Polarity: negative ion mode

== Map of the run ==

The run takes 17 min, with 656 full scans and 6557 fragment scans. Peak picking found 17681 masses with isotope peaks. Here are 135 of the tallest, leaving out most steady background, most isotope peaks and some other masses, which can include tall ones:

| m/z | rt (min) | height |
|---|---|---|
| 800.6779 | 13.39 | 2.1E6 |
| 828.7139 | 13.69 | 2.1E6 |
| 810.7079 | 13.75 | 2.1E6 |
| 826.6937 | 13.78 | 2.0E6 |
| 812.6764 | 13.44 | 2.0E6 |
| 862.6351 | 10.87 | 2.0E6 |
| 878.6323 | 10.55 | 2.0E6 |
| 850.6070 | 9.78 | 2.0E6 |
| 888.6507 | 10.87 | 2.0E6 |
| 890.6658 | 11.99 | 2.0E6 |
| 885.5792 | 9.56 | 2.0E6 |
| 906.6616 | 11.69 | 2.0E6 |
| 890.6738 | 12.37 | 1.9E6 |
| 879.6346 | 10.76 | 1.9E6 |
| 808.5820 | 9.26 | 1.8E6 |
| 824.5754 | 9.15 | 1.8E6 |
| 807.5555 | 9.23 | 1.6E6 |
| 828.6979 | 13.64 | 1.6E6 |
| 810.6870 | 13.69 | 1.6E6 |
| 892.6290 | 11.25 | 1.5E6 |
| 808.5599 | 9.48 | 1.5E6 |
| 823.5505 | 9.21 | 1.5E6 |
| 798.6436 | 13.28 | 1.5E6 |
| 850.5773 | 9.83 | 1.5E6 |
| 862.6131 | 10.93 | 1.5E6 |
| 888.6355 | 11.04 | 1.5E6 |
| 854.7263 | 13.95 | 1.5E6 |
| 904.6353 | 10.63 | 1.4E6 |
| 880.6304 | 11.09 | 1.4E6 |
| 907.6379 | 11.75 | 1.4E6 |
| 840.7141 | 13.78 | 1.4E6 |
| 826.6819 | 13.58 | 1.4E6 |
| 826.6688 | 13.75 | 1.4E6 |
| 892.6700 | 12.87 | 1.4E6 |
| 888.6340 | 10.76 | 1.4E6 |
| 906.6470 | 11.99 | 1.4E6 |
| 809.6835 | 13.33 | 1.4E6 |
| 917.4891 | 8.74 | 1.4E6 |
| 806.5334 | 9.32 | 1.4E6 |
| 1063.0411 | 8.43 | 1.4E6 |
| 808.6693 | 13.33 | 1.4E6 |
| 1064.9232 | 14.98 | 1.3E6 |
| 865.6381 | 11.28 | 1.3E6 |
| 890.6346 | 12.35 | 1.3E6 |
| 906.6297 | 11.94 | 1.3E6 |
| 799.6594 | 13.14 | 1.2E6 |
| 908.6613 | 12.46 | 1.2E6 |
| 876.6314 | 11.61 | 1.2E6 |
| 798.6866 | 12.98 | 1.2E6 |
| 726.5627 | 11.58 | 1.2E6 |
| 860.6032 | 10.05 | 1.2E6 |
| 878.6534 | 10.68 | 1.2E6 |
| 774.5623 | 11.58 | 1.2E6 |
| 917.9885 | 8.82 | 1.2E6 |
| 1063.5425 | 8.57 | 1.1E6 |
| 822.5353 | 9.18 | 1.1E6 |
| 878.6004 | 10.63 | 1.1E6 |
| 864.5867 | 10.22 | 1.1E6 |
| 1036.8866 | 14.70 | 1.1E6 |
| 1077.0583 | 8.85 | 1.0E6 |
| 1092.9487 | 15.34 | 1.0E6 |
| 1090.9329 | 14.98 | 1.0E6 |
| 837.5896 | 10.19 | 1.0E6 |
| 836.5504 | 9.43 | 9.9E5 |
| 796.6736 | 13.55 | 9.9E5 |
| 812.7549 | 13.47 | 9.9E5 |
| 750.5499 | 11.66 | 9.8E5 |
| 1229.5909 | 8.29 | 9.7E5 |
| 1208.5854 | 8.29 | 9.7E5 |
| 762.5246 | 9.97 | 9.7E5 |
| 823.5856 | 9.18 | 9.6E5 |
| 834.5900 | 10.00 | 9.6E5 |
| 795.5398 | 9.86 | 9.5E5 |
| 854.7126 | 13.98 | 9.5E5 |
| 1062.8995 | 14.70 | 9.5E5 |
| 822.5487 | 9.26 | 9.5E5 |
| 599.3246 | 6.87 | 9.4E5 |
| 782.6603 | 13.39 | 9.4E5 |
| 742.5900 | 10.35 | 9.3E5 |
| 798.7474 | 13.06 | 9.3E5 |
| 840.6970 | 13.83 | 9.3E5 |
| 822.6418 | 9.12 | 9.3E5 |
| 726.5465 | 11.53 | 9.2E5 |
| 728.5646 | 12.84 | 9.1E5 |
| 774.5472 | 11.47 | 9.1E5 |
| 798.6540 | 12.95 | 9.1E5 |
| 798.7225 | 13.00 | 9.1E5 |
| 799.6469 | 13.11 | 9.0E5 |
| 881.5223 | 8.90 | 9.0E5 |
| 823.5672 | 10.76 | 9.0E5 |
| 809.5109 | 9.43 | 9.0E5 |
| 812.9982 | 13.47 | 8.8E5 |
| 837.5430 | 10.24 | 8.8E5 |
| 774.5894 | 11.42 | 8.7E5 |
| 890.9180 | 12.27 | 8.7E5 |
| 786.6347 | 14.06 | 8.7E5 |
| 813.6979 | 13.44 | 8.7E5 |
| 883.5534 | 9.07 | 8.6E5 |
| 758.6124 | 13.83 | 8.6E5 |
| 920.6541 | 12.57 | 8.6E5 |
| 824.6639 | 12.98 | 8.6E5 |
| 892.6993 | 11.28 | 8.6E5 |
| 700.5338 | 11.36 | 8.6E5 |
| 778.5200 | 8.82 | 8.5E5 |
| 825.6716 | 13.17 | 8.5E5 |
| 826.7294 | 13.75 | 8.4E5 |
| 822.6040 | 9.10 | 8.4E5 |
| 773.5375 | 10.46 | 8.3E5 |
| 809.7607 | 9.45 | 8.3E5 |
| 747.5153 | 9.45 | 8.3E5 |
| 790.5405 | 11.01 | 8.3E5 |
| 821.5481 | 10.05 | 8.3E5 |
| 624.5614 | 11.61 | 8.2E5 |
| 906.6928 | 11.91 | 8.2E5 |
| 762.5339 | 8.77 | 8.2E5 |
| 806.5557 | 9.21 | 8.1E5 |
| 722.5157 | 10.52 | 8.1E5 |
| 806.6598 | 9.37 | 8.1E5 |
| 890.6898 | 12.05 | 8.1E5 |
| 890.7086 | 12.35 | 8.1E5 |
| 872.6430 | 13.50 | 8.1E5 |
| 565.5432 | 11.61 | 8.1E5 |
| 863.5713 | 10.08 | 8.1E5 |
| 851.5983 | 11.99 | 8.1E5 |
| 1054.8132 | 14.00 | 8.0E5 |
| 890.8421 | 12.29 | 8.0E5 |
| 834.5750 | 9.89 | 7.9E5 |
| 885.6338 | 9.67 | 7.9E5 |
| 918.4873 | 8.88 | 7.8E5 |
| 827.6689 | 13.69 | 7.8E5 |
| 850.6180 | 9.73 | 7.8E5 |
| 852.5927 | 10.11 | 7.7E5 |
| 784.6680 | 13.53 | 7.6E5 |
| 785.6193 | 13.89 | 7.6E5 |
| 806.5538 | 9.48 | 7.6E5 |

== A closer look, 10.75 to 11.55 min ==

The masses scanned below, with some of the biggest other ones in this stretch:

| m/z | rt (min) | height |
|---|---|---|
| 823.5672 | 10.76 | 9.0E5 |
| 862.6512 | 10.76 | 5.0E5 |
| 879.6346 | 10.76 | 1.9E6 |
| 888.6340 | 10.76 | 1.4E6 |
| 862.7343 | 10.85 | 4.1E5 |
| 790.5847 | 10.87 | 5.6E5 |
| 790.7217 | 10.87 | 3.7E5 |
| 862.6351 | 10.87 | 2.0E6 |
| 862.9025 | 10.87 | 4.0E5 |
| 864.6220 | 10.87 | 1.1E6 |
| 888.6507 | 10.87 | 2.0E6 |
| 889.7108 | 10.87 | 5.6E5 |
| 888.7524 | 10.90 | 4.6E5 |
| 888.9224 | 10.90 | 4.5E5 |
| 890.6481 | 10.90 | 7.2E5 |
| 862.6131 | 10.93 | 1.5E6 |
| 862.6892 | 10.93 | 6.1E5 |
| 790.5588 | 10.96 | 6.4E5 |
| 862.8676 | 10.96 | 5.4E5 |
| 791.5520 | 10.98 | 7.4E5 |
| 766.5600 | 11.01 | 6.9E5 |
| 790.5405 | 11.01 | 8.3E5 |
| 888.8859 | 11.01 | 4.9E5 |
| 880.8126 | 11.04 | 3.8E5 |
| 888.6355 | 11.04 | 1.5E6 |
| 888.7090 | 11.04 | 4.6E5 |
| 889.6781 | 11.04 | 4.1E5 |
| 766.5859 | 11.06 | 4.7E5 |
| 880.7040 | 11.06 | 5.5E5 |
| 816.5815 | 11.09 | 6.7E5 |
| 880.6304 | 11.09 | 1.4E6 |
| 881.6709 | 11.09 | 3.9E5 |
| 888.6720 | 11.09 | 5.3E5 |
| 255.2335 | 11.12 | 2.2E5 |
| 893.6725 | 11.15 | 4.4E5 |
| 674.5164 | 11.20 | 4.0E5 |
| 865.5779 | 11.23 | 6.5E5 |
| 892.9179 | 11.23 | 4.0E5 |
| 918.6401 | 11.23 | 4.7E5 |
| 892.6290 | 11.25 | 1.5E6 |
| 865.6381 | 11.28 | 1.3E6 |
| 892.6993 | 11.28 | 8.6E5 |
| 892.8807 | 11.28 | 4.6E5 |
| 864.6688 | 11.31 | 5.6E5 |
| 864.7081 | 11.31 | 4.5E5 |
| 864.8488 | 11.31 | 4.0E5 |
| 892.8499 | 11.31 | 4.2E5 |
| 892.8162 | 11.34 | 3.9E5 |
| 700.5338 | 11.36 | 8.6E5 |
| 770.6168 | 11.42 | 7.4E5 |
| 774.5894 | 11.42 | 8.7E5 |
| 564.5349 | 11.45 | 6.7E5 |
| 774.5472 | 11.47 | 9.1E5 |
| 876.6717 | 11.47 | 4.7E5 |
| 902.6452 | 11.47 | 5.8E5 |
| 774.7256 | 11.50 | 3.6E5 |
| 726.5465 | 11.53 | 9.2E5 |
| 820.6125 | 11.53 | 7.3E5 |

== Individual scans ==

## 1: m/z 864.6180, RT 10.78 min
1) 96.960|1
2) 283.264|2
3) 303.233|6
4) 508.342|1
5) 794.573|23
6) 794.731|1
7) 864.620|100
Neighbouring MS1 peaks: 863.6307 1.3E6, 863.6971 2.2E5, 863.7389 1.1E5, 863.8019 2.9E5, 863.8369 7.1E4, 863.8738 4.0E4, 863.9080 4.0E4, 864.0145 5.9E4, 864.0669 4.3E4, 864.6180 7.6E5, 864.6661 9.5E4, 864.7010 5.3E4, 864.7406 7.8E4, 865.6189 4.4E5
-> Ion formula probably C46H88NO11S-. The selected precursor is its M+2 isotope peak. The spectrum may be mixed.

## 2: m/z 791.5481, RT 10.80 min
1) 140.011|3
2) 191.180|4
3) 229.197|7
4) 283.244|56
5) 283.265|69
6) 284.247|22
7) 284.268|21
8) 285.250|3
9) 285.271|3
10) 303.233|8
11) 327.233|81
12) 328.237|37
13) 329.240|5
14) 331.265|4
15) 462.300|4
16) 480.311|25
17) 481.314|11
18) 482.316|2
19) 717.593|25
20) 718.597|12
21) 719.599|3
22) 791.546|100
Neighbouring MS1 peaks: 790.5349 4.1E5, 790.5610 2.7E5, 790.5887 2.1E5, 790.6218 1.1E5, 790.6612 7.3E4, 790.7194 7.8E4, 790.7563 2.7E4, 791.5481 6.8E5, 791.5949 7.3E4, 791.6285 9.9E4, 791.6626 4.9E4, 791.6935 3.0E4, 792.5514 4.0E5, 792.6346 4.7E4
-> Lipid PE 40:6 (C45H78NO8P, [M-H]-); chains and positions are not fixed. The selected precursor is its M+1 isotope peak. Confidence 0.91.

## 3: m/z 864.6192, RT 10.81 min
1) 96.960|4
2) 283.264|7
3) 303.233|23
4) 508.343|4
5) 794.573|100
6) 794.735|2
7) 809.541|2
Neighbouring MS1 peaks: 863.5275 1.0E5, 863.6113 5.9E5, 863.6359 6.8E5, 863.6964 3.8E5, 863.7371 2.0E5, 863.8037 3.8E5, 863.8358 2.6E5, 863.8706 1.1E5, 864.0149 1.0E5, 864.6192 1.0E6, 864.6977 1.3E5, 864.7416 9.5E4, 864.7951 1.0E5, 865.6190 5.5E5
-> Ion formula probably C46H88NO11S-. The selected precursor is its M+2 isotope peak. The spectrum may be mixed.

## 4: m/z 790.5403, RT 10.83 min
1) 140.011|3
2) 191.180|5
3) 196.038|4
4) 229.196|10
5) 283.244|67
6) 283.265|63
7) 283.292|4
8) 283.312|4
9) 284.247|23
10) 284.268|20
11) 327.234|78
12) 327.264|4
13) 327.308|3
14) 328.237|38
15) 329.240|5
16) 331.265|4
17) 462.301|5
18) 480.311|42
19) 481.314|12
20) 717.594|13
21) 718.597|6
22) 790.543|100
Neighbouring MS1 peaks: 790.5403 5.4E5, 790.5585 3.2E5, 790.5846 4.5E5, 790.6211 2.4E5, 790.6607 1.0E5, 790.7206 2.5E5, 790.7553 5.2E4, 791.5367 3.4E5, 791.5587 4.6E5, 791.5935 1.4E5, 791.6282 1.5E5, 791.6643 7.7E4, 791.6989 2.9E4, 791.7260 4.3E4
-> Likely formula C45H78NO8P ([M-H]-, ion C45H77NO8P-). Confidence 0.91. Likely class: Glycerophospholipids. This scan alone may not settle the call. The spectrum may be mixed.
Annotated peaks: 790.543 = C45H77NO8P- (precursor); 462.301 = C23H45NO6P-; 331.265 = C22H35O2-; 327.308 = C24H39-; 283.265 = C18H35O2-; 283.244 = C21H31-; 229.196 = C17H25-; 196.038 = C5H11NO5P-; 191.180 = C14H23-; 140.011 = C2H7NO4P-

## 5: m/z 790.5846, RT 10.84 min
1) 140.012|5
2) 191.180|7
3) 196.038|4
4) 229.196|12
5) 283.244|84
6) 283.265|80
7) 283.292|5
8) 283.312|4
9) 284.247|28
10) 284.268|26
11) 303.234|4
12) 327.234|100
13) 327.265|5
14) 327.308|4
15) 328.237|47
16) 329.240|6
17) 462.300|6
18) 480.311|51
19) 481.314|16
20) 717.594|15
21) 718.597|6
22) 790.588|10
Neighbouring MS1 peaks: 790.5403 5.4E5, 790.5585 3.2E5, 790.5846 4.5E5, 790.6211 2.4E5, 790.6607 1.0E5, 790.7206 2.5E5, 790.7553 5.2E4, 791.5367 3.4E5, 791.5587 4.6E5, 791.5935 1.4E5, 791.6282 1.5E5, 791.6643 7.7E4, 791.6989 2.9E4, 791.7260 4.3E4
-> Ion formula probably C46H81NO7P-. Confidence 0.66. Likely class: Glycerophospholipids. The spectrum may be mixed.
Annotated peaks: 480.311 = C23H47NO7P-; 462.300 = C23H45NO6P-; 327.308 = C24H39-; 303.234 = C20H31O2-; 283.265 = C18H35O2-; 283.244 = C21H31-; 229.196 = C17H25-; 196.038 = C5H11NO5P-; 191.180 = C14H23-; 140.012 = C2H7NO4P-

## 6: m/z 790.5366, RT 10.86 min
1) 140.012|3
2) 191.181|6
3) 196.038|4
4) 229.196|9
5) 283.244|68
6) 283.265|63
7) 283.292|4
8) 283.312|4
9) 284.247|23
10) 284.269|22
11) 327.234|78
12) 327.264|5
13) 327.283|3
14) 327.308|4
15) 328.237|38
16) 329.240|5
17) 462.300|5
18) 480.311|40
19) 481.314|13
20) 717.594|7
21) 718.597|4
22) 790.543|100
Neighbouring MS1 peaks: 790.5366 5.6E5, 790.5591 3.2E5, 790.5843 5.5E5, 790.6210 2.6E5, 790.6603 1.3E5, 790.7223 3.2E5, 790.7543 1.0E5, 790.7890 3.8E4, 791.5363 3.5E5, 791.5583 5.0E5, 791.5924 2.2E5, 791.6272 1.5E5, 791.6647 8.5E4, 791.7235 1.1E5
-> Likely formula C45H78NO8P ([M-H]-, ion C45H77NO8P-). This scan alone may not settle the call. Confidence 0.80. The spectrum may be mixed.
Annotated peaks: 790.543 = C45H77NO8P- (precursor); 462.300 = C23H45NO6P-; 327.308 = C24H39-; 283.265 = C18H35O2-; 283.244 = C21H31-; 229.196 = C17H25-; 196.038 = C5H11NO5P-; 191.181 = C14H23-; 140.012 = C2H7NO4P-

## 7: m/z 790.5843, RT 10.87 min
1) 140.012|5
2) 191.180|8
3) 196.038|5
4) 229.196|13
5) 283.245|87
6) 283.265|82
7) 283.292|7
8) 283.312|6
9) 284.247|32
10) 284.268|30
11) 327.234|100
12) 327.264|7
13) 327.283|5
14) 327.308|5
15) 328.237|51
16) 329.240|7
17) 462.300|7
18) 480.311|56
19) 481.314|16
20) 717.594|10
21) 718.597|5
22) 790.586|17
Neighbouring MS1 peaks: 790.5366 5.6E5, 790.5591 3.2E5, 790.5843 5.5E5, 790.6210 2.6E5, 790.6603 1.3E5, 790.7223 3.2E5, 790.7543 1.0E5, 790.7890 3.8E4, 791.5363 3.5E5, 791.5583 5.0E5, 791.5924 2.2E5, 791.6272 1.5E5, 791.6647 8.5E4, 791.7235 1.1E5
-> Ion formula probably C46H81NO7P-. Confidence 0.66. Likely class: Glycerophospholipids. The spectrum may be mixed.
Annotated peaks: 480.311 = C23H47NO7P-; 462.300 = C23H45NO6P-; 327.308 = C24H39-; 283.265 = C18H35O2-; 283.245 = C21H31-; 229.196 = C17H25-; 196.038 = C5H11NO5P-; 191.180 = C14H23-; 140.012 = C2H7NO4P-

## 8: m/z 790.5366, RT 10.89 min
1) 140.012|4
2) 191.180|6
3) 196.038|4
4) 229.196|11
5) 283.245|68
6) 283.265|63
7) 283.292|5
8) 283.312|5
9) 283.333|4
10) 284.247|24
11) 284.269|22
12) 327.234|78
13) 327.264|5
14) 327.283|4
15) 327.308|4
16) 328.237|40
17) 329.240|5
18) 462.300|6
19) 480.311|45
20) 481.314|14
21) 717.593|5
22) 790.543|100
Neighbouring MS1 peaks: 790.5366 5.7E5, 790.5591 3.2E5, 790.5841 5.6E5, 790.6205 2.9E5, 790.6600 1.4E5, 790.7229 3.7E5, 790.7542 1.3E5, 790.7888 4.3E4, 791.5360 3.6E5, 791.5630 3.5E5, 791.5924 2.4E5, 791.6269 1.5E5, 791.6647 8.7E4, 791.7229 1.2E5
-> Likely formula C45H78NO8P ([M-H]-, ion C45H77NO8P-). Confidence 0.83. Likely class: Glycerophospholipids. This scan alone may not settle the call. The spectrum may be mixed.
Annotated peaks: 790.543 = C45H77NO8P- (precursor); 462.300 = C23H45NO6P-; 327.308 = C24H39-; 283.265 = C18H35O2-; 283.245 = C21H31-; 229.196 = C17H25-; 196.038 = C5H11NO5P-; 191.180 = C14H23-; 140.012 = C2H7NO4P-

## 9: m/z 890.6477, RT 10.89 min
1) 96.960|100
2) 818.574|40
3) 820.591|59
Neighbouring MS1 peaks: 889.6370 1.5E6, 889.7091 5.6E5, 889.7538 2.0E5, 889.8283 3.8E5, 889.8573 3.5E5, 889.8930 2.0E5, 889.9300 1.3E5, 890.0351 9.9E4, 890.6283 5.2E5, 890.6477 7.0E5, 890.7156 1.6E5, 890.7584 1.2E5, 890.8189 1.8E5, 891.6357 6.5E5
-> Likely the lipid SHexCer 42:1;O2 (C48H93NO11S, [M-H]-). This scan alone may not settle the call. Confidence 0.73. The spectrum may be mixed.
Annotated peaks: 96.960 = HO4S-

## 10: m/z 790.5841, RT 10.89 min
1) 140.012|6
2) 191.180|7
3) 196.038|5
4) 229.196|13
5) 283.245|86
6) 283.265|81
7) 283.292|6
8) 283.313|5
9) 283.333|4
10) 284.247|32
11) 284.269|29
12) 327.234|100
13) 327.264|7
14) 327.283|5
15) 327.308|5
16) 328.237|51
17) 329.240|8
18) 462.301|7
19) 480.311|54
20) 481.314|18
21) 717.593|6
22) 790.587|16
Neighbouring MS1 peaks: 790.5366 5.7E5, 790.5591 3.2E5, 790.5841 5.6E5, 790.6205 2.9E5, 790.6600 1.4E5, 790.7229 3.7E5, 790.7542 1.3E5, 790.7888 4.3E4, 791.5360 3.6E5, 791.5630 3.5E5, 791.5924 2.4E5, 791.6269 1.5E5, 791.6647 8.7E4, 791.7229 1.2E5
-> Ion formula probably C46H81NO7P-. Confidence 0.66. Likely class: Glycerophospholipids. The spectrum may be mixed.
Annotated peaks: 480.311 = C23H47NO7P-; 462.301 = C23H45NO6P-; 327.308 = C24H39-; 283.265 = C18H35O2-; 283.245 = C21H31-; 229.196 = C17H25-; 196.038 = C5H11NO5P-; 191.180 = C14H23-; 140.012 = C2H7NO4P-

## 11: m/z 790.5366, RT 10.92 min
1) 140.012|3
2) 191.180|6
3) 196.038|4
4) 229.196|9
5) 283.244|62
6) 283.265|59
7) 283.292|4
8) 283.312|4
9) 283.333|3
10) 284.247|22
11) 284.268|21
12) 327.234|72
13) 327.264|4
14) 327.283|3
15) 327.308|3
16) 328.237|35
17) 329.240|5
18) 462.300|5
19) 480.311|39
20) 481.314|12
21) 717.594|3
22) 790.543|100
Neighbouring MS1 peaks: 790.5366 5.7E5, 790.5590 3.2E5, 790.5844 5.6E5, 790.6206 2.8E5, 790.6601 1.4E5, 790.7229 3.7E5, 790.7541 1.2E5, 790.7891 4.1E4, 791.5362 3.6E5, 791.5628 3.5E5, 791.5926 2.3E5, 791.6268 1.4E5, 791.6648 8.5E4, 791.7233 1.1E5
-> Likely formula C45H78NO8P ([M-H]-, ion C45H77NO8P-). Confidence 0.89. Likely class: Glycerophospholipids. This scan alone may not settle the call. The spectrum may be mixed.
Annotated peaks: 790.543 = C45H77NO8P- (precursor); 462.300 = C23H45NO6P-; 327.308 = C24H39-; 283.265 = C18H35O2-; 283.244 = C21H31-; 229.196 = C17H25-; 196.038 = C5H11NO5P-; 191.180 = C14H23-; 140.012 = C2H7NO4P-

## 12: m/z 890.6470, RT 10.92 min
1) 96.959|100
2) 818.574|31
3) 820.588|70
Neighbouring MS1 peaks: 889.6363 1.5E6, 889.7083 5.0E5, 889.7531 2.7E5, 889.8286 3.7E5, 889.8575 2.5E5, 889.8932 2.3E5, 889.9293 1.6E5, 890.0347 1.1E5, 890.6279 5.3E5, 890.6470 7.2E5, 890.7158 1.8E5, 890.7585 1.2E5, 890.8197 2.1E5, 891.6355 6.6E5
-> Likely the lipid SHexCer 42:1;O2 (C48H93NO11S, [M-H]-). This scan alone may not settle the call. Confidence 0.73. The spectrum may be mixed.
Annotated peaks: 96.959 = HO4S-

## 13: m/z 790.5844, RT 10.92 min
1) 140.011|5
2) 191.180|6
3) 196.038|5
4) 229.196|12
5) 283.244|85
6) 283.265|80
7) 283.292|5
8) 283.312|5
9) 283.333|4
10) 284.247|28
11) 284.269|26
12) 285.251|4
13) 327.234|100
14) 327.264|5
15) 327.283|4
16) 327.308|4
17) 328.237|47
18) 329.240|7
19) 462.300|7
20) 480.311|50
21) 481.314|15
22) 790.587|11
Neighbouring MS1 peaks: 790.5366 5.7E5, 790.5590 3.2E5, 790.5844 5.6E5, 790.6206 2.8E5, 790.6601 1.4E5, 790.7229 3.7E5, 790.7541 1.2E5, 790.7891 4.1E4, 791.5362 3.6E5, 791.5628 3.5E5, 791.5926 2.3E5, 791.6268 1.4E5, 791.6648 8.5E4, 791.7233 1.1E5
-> Ion formula probably C46H81NO7P-. Confidence 0.66. Likely class: Glycerophospholipids. The spectrum may be mixed.
Annotated peaks: 480.311 = C23H47NO7P-; 462.300 = C23H45NO6P-; 327.308 = C24H39-; 283.265 = C18H35O2-; 283.244 = C21H31-; 229.196 = C17H25-; 196.038 = C5H11NO5P-; 191.180 = C14H23-; 140.011 = C2H7NO4P-

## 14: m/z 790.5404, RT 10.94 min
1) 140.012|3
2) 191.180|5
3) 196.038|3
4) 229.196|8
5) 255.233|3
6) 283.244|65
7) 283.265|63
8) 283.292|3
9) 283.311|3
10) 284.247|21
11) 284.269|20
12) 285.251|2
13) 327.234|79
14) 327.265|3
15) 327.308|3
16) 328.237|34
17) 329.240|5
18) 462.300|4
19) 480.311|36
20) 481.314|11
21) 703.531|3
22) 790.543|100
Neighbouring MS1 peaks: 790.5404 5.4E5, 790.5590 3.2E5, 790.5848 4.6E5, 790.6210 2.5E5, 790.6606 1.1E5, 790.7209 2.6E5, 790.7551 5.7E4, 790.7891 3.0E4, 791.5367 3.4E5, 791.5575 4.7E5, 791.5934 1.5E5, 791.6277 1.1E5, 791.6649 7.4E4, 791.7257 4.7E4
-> Likely formula C45H78NO8P ([M-H]-, ion C45H77NO8P-). Confidence 0.91. Likely class: Glycerophospholipids. This scan alone may not settle the call. The spectrum may be mixed.
Annotated peaks: 790.543 = C45H77NO8P- (precursor); 462.300 = C23H45NO6P-; 283.265 = C18H35O2-; 283.244 = C21H31-; 229.196 = C17H25-; 191.180 = C14H23-

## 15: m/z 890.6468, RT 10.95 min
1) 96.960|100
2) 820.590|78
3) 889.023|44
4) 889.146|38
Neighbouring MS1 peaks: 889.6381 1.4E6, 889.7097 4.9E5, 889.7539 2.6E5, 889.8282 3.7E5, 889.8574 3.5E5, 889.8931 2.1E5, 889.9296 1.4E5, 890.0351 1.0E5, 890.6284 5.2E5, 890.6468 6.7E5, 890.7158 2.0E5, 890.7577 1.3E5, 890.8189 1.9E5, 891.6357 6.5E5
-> Tentatively the lipid SHexCer 42:1;O2 (C48H93NO11S, [M-H]-). Confidence 0.52. The spectrum may be mixed.
Annotated peaks: 96.960 = HO4S-

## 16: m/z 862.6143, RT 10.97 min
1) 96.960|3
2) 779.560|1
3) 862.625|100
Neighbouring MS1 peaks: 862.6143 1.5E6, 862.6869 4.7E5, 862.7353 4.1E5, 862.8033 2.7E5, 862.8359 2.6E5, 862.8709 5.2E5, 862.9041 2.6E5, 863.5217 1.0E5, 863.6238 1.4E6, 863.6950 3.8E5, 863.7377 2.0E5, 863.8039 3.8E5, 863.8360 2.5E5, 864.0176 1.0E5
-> Tentatively the lipid SHexCer 40:1;O2 (C46H89NO11S, [M-H]-). Confidence 0.68. The spectrum may be mixed.
Annotated peaks: 96.960 = HO4S-

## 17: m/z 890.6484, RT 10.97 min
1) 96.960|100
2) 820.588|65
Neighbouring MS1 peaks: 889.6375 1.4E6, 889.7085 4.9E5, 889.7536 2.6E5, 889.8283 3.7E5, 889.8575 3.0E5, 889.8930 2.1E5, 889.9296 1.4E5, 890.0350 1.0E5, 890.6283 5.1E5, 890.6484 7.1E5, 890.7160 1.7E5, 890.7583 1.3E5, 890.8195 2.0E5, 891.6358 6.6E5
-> Likely the lipid SHexCer 42:1;O2 (C48H93NO11S, [M-H]-). This scan alone may not settle the call. Confidence 0.73. The spectrum may be mixed.
Annotated peaks: 96.960 = HO4S-

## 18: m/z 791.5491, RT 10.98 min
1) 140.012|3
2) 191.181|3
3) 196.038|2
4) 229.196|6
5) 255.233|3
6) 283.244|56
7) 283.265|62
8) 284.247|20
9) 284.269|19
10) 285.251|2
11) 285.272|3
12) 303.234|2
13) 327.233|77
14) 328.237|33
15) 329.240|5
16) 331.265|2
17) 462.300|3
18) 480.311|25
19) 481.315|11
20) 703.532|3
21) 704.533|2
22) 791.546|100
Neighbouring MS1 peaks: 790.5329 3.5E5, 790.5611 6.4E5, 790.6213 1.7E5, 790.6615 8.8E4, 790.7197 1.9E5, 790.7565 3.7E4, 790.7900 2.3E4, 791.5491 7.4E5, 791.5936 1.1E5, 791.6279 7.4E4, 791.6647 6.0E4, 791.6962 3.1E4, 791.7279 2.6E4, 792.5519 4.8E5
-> Likely the lipid PE 40:6 (C45H78NO8P, [M-H]-). The selected precursor is its M+1 isotope peak. Confidence 0.78. The spectrum may be mixed.

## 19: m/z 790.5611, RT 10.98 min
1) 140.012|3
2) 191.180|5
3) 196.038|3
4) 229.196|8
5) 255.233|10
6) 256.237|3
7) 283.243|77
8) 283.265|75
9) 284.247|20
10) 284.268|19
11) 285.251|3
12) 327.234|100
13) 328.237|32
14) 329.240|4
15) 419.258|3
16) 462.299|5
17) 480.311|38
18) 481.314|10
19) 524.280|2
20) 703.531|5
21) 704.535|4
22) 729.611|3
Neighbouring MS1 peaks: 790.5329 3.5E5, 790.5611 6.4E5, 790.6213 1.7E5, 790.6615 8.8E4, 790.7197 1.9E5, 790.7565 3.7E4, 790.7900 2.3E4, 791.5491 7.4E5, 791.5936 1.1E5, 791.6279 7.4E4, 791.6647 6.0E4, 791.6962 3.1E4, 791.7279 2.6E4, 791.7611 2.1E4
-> Ion formula probably C42H81NO10P-. Confidence 0.77. The spectrum may be mixed.
Annotated peaks: 480.311 = C23H47NO7P-; 462.299 = C23H45NO6P-; 283.265 = C18H35O2-; 283.243 = C21H31-; 255.233 = C16H31O2-; 229.196 = C17H25-; 191.180 = C14H23-

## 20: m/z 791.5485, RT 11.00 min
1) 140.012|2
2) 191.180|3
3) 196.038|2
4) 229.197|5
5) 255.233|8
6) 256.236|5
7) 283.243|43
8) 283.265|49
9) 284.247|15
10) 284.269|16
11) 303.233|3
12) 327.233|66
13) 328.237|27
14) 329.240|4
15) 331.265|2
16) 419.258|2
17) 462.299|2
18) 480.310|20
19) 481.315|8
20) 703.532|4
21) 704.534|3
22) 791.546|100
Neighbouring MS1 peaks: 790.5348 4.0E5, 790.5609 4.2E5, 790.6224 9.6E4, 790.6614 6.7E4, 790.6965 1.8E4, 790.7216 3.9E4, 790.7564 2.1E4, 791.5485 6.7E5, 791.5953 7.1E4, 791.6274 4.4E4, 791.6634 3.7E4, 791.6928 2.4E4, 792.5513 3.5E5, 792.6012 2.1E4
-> Likely the lipid PE 40:6 (C45H78NO8P, [M-H]-). The selected precursor is its M+1 isotope peak. Confidence 0.78.

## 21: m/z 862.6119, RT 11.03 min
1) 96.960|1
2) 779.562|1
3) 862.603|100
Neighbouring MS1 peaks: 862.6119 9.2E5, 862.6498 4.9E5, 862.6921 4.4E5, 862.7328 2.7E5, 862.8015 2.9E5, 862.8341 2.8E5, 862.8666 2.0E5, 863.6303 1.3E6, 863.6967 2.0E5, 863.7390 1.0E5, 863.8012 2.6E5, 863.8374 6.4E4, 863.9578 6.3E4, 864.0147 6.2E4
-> Tentatively the lipid SHexCer 40:1;O2 (C46H89NO11S, [M-H]-). Confidence 0.68. The spectrum may be mixed.
Annotated peaks: 862.603 = C46H88NO11S- (precursor); 779.562 = C45H79O10-; 96.960 = HO4S-

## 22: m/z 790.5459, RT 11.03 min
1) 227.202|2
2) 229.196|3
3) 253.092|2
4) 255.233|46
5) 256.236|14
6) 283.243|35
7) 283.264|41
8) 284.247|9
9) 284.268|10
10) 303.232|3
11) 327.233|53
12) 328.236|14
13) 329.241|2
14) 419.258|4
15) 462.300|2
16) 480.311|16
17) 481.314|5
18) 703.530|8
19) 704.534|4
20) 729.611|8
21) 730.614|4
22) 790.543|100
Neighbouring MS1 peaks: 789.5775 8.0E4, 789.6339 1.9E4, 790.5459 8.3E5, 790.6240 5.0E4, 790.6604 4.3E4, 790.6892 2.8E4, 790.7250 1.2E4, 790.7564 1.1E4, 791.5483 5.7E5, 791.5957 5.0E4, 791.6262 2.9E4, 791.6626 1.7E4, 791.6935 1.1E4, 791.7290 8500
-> Lipid: PE 18:0_22:6 (C45H78NO8P, [M-H]-).
Annotated peaks: 790.543 = C45H77NO8P- (precursor); 462.300 = C23H45NO6P-; 303.232 = C20H31O2-; 283.264 = C18H35O2-; 283.243 = C21H31-; 255.233 = C16H31O2-; 229.196 = C17H25-; 227.202 = C14H27O2-

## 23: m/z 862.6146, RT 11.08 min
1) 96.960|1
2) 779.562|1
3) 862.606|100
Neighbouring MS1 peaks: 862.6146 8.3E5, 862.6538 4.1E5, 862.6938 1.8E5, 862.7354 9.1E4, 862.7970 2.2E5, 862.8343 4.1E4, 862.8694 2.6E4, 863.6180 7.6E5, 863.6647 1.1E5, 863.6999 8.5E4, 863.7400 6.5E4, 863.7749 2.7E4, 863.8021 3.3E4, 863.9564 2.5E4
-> Tentatively the lipid SHexCer 40:1;O2 (C46H89NO11S, [M-H]-). Confidence 0.68. The spectrum may be mixed.
Annotated peaks: 862.606 = C46H88NO11S- (precursor); 779.562 = C45H79O10-; 96.960 = HO4S-

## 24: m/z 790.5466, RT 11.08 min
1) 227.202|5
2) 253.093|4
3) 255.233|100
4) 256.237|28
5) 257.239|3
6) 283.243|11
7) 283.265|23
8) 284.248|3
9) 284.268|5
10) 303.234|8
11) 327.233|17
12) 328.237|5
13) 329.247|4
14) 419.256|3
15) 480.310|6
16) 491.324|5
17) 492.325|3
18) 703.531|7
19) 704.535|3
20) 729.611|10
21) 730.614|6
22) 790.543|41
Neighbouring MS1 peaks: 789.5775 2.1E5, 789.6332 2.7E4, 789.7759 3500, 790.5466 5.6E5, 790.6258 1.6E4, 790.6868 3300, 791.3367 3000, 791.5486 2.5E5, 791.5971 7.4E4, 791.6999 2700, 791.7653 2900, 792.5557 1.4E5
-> Likely formula C45H78NO8P ([M-H]-, ion C45H77NO8P-). Confidence 0.87. Likely class: Glycerophospholipids.
Annotated peaks: 790.543 = C45H77NO8P- (precursor); 303.234 = C20H31O2-; 283.265 = C18H35O2-; 283.243 = C21H31-; 255.233 = C16H31O2-; 227.202 = C14H27O2-

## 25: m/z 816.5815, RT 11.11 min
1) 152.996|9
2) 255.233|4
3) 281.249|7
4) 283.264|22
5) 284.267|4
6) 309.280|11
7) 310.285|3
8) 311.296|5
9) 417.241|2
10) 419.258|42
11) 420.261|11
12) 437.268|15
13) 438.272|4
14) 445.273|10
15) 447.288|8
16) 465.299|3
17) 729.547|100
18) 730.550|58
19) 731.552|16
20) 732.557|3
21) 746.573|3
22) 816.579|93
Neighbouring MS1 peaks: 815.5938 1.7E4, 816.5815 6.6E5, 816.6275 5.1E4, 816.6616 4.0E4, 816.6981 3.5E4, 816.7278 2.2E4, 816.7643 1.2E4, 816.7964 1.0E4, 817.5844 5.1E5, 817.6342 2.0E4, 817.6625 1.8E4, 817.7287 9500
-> Lipid: PS 38:1 (C44H84NO10P, [M-H]-). Sum composition; the individual chains are not resolved.
Annotated peaks: 816.579 = C44H83NO10P- (precursor); 311.296 = C20H39O2-; 309.280 = C20H37O2-; 283.264 = C18H35O2-; 281.249 = C18H33O2-; 152.996 = C3H6O5P-

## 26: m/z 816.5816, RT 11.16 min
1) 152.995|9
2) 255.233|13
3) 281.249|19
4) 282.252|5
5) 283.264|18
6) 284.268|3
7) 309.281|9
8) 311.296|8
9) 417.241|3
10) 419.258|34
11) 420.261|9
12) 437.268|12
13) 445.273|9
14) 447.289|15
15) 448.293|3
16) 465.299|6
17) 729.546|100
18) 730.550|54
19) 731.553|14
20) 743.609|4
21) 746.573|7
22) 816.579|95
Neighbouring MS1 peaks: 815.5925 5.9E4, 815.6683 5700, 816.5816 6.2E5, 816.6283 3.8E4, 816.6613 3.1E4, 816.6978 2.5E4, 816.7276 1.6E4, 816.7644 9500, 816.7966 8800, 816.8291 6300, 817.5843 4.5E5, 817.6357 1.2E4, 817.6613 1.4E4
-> Likely formula C44H84NO10P ([M-H]-, ion C44H83NO10P-). Confidence 0.99. Likely class: Glycerophospholipids.
Annotated peaks: 816.579 = C44H83NO10P- (precursor); 465.299 = C23H46O7P-; 311.296 = C20H39O2-; 309.281 = C20H37O2-; 283.264 = C18H35O2-; 281.249 = C18H33O2-; 255.233 = C16H31O2-; 152.995 = C3H6O5P-

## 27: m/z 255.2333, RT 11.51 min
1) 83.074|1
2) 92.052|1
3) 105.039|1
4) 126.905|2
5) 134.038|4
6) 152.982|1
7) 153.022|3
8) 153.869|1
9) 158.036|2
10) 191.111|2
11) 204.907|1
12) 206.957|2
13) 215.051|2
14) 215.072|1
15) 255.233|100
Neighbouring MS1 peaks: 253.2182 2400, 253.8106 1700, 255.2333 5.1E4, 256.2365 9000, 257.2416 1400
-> Composition C16H31O2-; not identified further. Possibly formed in the source.

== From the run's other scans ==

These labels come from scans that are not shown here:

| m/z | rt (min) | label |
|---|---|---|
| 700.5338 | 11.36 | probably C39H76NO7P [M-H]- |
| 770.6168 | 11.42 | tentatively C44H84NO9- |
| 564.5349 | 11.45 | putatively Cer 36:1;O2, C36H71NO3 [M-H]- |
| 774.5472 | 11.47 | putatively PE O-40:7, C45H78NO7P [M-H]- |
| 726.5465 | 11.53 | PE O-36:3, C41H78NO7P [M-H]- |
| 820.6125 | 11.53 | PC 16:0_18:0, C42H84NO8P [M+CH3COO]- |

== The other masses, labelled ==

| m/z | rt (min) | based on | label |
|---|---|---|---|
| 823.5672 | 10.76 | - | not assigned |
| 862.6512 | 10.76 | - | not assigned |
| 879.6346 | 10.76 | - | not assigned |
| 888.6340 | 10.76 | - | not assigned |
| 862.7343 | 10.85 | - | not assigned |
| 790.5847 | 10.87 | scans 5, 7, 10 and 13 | tentatively C46H81NO7P- (the spectrum may be mixed) |
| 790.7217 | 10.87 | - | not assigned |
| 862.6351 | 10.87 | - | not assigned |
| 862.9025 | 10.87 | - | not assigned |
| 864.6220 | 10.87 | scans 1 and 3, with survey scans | probably an isotope peak of 862.6131 |
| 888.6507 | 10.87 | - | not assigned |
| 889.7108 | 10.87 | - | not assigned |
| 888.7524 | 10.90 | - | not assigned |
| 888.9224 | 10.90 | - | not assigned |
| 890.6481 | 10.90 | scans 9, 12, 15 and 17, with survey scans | probably an isotope peak of 888.6507, and not the ion that its scan alone suggests |
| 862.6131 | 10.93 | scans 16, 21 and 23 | tentatively SHexCer 40:1;O2, C46H89NO11S [M-H]- (the spectrum may be mixed) |
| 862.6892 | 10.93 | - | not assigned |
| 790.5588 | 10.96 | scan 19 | tentatively C42H81NO10P- (the spectrum may be mixed) |
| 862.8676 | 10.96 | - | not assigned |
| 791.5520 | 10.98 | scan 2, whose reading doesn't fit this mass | not assigned |
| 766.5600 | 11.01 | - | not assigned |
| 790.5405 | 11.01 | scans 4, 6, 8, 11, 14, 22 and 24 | PE 18:0_22:6, C45H78NO8P [M-H]- |
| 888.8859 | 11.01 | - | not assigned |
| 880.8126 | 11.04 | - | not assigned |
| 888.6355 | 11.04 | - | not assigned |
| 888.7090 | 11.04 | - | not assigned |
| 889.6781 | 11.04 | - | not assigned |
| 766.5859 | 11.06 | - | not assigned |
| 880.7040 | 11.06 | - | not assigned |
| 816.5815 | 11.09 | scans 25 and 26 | PS 38:1, C44H84NO10P [M-H]- |
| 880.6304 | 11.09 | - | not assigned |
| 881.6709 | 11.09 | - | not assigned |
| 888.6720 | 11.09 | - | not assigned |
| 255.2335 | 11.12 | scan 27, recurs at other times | probably C16H31O2- (perhaps background, or a peak's tail) |
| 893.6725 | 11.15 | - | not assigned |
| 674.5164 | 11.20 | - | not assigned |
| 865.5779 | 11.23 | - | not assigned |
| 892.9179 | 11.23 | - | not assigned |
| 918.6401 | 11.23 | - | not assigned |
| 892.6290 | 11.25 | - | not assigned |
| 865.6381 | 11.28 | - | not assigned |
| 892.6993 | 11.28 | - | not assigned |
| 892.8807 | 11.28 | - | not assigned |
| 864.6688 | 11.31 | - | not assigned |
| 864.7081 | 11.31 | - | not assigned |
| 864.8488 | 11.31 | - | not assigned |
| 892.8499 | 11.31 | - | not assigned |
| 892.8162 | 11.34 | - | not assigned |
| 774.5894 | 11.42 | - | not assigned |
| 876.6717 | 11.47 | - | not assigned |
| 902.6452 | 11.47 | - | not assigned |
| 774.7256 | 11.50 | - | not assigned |